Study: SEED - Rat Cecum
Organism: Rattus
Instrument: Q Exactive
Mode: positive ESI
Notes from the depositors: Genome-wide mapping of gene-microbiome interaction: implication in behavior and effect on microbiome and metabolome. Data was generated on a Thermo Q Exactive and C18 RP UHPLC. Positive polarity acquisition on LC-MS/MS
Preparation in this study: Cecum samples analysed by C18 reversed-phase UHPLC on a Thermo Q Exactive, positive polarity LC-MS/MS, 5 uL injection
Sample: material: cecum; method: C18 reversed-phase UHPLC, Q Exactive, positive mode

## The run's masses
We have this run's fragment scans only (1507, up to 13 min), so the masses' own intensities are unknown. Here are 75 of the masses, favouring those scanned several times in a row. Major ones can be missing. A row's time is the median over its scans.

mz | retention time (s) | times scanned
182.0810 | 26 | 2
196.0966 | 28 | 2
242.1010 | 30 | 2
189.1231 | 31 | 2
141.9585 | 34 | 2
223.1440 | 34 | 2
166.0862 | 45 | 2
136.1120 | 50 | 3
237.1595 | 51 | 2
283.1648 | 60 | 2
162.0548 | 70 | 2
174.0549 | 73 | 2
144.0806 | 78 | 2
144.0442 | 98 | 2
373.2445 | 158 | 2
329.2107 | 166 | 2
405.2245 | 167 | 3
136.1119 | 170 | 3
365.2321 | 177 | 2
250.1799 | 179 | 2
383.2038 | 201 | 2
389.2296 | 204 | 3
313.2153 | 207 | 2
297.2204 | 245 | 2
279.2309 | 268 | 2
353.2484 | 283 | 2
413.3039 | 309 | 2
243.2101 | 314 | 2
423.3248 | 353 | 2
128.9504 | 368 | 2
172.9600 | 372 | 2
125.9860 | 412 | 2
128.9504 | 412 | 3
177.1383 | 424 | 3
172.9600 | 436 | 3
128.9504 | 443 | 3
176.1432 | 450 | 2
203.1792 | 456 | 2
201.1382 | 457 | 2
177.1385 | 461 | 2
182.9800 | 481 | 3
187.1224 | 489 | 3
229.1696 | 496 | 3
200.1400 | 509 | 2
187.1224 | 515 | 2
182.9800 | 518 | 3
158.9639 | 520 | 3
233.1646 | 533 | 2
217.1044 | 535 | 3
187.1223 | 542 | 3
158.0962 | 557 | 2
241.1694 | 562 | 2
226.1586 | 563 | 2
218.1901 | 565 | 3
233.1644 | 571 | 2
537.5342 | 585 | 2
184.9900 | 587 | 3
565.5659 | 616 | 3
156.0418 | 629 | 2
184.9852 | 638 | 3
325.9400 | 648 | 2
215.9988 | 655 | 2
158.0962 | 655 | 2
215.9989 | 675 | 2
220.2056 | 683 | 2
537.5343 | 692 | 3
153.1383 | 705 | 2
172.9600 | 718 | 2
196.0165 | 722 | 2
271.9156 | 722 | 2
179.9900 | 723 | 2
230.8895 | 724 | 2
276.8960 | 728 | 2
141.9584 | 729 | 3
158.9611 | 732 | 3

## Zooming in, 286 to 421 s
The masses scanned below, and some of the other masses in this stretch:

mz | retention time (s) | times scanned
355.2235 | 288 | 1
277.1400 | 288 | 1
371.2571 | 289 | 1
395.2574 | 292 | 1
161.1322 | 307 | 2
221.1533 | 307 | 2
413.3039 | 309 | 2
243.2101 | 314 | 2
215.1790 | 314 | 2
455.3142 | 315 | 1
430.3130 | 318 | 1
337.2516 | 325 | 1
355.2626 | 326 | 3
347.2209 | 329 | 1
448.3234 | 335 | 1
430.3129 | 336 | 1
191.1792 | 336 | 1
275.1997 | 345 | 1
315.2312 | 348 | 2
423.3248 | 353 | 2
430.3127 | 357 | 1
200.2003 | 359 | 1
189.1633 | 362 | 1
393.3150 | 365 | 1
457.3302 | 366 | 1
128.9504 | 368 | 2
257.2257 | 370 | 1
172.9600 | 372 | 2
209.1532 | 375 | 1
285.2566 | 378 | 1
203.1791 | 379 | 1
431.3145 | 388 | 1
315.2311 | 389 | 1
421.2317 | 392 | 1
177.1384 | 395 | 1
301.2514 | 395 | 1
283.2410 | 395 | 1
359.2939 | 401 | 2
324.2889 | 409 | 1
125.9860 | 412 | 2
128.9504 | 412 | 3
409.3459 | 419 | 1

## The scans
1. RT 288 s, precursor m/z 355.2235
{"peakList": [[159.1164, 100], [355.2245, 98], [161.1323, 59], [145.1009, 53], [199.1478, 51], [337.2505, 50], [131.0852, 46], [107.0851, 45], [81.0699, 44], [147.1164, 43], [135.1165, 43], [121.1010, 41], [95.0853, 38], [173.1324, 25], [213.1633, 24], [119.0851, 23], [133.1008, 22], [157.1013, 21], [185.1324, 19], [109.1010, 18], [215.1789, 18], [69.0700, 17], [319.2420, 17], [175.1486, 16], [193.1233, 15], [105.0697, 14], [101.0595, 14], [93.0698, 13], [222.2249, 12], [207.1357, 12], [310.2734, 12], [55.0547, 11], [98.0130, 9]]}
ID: Assigned product ions: 199.1478 C15H19+, 161.1323 C12H17+, 159.1164 C12H15+, 145.1009 C11H13+, 131.0852 C10H11+, 107.0851 C8H11+. Likely formula C21H32O3 ([M+Na]+, ion C21H32NaO3+).
Ranked candidates for C21H32O3 [M+Na]+: 17alpha-hydroxypregnenolone, CC(=O)C1(O)CCC2C3CC=C4CC(O)CCC4(C)C3CCC21C, p=9% | Dihydrotestosterone acetate, CC(=O)OC1CCC2C3CCC4CC(=O)CCC4(C)C3CCC12C, p=5% | none of these, p=86%

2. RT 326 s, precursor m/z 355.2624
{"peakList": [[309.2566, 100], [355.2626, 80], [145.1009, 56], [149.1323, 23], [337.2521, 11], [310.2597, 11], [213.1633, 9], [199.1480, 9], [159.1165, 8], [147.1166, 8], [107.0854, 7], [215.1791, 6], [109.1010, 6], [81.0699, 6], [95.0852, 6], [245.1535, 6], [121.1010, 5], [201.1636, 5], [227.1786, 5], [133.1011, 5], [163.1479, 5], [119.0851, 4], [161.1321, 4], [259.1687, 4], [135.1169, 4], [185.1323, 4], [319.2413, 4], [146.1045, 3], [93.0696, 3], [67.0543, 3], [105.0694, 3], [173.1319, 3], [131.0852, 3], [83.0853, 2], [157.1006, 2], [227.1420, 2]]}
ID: Assigned product ions: 309.2566 C23H33+, 149.1323 C11H17+, 145.1009 C11H13+. The ion is C24H35O2+. Likely class: Steroids and steroid derivatives.

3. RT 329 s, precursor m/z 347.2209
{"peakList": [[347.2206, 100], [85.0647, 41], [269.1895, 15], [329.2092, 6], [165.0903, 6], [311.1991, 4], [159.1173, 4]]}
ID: Fragments: 329.2092 C21H29O3+, 311.1991 C21H27O2+, 269.1895 C19H25O+, 165.0903 C10H13O2+, 159.1173 C12H15+, 85.0647 C5H9O+. Likely formula C21H30O4 ([M+H]+, ion C21H31O4+). Likely class: Steroids and steroid derivatives.
Ranked candidates for C21H30O4 [M+H]+: CC(=O)C1CCC2C3=CC(=O)C4CC(O)C(O)CC4(C)C3CCC12C, p=7% | CC(=O)C1CCC2C3C(=O)C=C4CC(O)CCC4(C)C3C(O)CC12C, p=7% | 6beta,11alpha-Dihydroxyprogesterone, CC(=O)C1CCC2C3CC(O)C4=CC(=O)CCC4(C)C3C(O)CC12C, p=6% | CC(=O)C1CCC2C3CC(O)C4=CC(=O)CCC4(C)C3(O)CCC12C, p=6% | CC(=O)C1CCC2C3CC(O)C4=CC(=O)CC(O)C4(C)C3CCC12C, p=3% | none of these, p=71%

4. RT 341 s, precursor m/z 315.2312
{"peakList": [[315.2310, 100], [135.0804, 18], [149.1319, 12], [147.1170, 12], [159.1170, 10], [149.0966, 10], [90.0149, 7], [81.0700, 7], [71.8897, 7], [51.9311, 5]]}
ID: Fragments: 149.1319 C11H17+, 147.1170 C11H15+, 135.0804 C9H11O+. The ion is C21H31O2+. Likely class: Steroids and steroid derivatives.
Ranked candidates for C21H30O2 [M+H]+: CC(=O)C1=CCC2C3CCC4CCCCC4(C)C3C(=O)CC12C, p=15% | 17beta-Hydroxy-7alpha,17-dimethylandrosta-1,4-dien-3-one, CC1CC2=CC(=O)C=CC2(C)C2CCC3(C)C(CCC3(C)O)C12, p=9% | CC1=CC2(C)C(=CC1=O)CCC1C2CCC2(C)C1CCC2(C)O (in silico), p=7% | COC1=CC2=CCC3C(CCC4(C)C3CCC43CO3)C2(C)CC1, p=7% | none of these, p=62%

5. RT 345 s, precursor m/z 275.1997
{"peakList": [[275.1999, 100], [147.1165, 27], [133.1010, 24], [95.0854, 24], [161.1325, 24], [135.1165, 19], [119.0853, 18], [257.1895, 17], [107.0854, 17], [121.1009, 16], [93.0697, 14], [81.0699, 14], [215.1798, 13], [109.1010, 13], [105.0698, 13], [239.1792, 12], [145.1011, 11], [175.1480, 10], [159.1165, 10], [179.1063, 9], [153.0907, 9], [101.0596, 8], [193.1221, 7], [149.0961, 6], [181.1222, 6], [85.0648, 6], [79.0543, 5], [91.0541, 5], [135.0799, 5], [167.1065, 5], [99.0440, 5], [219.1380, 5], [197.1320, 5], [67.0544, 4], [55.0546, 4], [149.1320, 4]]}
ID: Peaks explained: 147.1165 C11H15+, 133.1010 C10H13+. The ion is C18H27O2+.

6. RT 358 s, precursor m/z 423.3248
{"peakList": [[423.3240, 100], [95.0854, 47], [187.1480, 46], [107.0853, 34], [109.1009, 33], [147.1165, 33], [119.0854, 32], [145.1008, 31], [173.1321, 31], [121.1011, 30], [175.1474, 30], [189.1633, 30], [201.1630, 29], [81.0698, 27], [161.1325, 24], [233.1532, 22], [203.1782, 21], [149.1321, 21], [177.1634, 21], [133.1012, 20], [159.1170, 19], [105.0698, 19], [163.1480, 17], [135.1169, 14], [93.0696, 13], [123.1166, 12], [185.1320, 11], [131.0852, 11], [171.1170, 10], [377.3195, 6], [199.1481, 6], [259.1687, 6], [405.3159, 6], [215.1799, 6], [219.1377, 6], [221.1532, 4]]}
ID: Level 3: related to the [M+H-H2O]+ ion of Ursolic acid, CC1CCC2(C(=O)O)CCC3(C)C(=CCC4C5(C)CCC(O)C(C)(C)C5CCC43C)C2C1C, with -CH4 (-16.0313 Da). That gives C29H43O2+. The scaffold is a hypothesis.

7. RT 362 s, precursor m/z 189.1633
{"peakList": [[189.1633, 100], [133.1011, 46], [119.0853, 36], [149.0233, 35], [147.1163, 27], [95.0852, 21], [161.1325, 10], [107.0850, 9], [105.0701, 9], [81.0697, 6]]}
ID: Fragment formulas: 147.1163 C11H15+, 133.1011 C10H13+, 119.0853 C9H11+, 95.0852 C7H11+. The ion is C14H21+.
Ranked candidates for C14H22O [M+H-H2O]+: C=C(C)C1CCC2(C)CCC(O)C=C2C1, p=9% | CC1(O)CCC2C=CCC3C(C21)C3(C)C (in silico), p=3% | CC1=CC2(C=CC(C)O2)C(C(C)C)CC1, p=3% | none of these, p=85%

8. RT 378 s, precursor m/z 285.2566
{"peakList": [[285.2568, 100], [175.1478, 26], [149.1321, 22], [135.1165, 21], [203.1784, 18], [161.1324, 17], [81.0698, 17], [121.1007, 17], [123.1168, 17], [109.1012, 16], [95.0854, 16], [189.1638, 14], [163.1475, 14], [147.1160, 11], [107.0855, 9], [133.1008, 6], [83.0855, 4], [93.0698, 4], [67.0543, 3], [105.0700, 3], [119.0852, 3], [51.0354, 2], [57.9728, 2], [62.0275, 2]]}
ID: The ion is C21H33+. Likely class: Steroids and steroid derivatives.
Ranked candidates: pregnanediol, CC(O)C1CCC2C3CCC4CC(O)CCC4(C)C3CCC12C as [M+H-2H2O]+, p=46% | 5alpha-pregnene-3beta-ol, C=CC1CCC2C3CCC4CC(O)CCC4(C)C3CCC12C as [M+H-H2O]+, p=4% | none of these, p=50%

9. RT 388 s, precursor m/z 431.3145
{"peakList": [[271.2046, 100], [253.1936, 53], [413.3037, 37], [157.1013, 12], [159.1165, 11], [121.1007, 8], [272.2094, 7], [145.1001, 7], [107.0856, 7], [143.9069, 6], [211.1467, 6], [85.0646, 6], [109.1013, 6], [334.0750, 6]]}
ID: Assigned product ions: 271.2046 C19H27O+, 253.1936 C19H25+. The ion is C27H43O4+. Likely class: Steroids and steroid derivatives.

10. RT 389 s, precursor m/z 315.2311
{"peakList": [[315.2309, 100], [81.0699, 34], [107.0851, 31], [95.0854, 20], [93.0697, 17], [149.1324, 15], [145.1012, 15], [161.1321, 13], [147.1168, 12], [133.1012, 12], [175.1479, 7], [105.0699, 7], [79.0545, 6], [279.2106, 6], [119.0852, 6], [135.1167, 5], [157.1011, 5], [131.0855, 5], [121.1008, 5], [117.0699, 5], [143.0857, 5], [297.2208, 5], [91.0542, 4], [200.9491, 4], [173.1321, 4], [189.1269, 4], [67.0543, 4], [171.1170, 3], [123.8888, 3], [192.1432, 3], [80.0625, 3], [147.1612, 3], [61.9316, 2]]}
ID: Fragment formulas: 107.0851 C8H11+, 81.0699 C6H9+. The ion is C21H31O2+. Likely class: Steroids and steroid derivatives.

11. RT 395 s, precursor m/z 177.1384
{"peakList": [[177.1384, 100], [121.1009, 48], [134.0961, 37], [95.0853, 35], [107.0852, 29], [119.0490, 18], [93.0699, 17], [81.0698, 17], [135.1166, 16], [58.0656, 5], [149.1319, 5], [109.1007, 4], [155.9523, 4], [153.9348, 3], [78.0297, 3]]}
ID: Likely formula C11H16N2 ([M+H]+, ion C11H17N2+).
Ranked candidates for C11H16N2 [M+H]+: 1-(3-Methylphenyl)piperazine, Cc1cccc(N2CCNCC2)c1, p=10% | 1-(4-methylphenyl)piperazine, Cc1ccc(N2CCNCC2)cc1, p=6% | Ortho-Methylphenylpiperazine, Cc1ccccc1N1CCNCC1, p=4% | none of these, p=80%

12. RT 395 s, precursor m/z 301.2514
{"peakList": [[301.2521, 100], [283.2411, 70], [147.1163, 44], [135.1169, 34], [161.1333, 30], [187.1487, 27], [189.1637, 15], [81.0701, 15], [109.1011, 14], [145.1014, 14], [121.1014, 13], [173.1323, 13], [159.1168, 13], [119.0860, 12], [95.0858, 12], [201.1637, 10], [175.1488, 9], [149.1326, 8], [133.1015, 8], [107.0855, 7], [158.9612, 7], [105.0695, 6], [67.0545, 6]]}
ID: The ion is C21H33O+.

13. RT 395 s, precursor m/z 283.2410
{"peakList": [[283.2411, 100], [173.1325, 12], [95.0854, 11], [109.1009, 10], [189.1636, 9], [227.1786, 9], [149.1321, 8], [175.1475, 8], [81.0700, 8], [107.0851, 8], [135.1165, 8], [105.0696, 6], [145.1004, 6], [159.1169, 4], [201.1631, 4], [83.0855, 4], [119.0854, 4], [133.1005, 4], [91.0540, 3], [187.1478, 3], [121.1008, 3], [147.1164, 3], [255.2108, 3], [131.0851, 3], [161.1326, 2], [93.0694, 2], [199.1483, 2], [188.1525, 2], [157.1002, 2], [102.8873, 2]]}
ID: The ion is C21H31+.
Ranked candidates for C21H34O2 [M+H-2H2O]+: C=CC1CCC2C3C(O)CC4CC(O)CCC4(C)C3CCC12C, p=23% | C=CC1CCC2C3CCC4CC(O)CCC4(C)C3CC(O)C12C, p=10% | C=CC1CCC2(O)C3CCC4CC(O)CCC4(C)C3CCC12C, p=4% | none of these, p=63%

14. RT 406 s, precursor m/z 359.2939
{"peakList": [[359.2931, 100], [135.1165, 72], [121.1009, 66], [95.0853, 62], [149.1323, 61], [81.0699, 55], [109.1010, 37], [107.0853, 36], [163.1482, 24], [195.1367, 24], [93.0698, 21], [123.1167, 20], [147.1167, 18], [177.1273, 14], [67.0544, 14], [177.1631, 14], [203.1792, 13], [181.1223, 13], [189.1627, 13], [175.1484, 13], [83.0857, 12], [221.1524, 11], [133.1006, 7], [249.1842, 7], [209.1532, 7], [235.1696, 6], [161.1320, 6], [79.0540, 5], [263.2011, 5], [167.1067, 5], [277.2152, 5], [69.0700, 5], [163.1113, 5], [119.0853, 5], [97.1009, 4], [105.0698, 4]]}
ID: Putatively Lithocholic acid (C24H40O3, [M+H-H2O]+): C1C(O)CCC2(C)C1CCC1C2CCC2(C)C(C(C)CCC(=O)O)CCC12. Compound class: Steroids and steroid derivatives.

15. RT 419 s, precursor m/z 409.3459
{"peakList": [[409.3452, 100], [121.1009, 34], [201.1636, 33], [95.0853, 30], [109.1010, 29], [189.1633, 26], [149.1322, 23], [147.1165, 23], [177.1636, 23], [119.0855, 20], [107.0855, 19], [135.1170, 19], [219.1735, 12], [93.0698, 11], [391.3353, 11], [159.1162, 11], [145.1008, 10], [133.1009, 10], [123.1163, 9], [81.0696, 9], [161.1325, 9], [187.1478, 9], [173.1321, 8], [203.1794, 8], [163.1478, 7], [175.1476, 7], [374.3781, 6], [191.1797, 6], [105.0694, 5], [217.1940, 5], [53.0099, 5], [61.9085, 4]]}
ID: The ion is C29H45O+.

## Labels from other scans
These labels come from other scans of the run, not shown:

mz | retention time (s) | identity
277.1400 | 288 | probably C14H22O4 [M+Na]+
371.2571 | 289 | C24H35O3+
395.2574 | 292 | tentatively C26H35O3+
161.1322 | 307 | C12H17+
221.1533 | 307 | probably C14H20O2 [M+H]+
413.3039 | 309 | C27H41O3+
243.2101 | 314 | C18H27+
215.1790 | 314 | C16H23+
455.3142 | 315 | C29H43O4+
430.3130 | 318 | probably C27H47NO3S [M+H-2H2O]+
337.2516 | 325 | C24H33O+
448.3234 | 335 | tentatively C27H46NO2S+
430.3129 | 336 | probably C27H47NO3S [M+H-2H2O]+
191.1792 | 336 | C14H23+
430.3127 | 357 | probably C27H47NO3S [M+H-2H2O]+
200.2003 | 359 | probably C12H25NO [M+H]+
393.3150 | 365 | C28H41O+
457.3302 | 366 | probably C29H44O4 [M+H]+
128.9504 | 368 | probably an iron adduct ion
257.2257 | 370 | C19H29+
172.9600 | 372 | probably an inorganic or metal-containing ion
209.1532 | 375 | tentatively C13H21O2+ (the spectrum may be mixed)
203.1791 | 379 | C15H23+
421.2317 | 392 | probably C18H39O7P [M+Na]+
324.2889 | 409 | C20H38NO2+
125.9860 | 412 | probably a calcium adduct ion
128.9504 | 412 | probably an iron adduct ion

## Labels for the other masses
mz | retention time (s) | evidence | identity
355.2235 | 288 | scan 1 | probably C21H32O3 [M+Na]+
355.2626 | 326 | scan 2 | C24H35O2+
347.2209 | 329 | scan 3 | probably C21H30O4 [M+H]+
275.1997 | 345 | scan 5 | C18H27O2+
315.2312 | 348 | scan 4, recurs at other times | C21H31O2+ (perhaps background, or a peak's tail)
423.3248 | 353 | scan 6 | C29H43O2+
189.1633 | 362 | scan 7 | C14H21+
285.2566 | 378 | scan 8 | C21H33+
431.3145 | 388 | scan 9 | C27H43O4+
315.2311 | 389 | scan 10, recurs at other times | C21H31O2+ (perhaps background, or a peak's tail)
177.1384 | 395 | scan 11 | probably C11H16N2 [M+H]+
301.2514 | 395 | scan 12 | C21H33O+
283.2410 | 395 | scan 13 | C21H31+
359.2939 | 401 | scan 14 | putatively Lithocholic acid, C24H40O3 [M+H-H2O]+
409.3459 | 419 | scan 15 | C29H45O+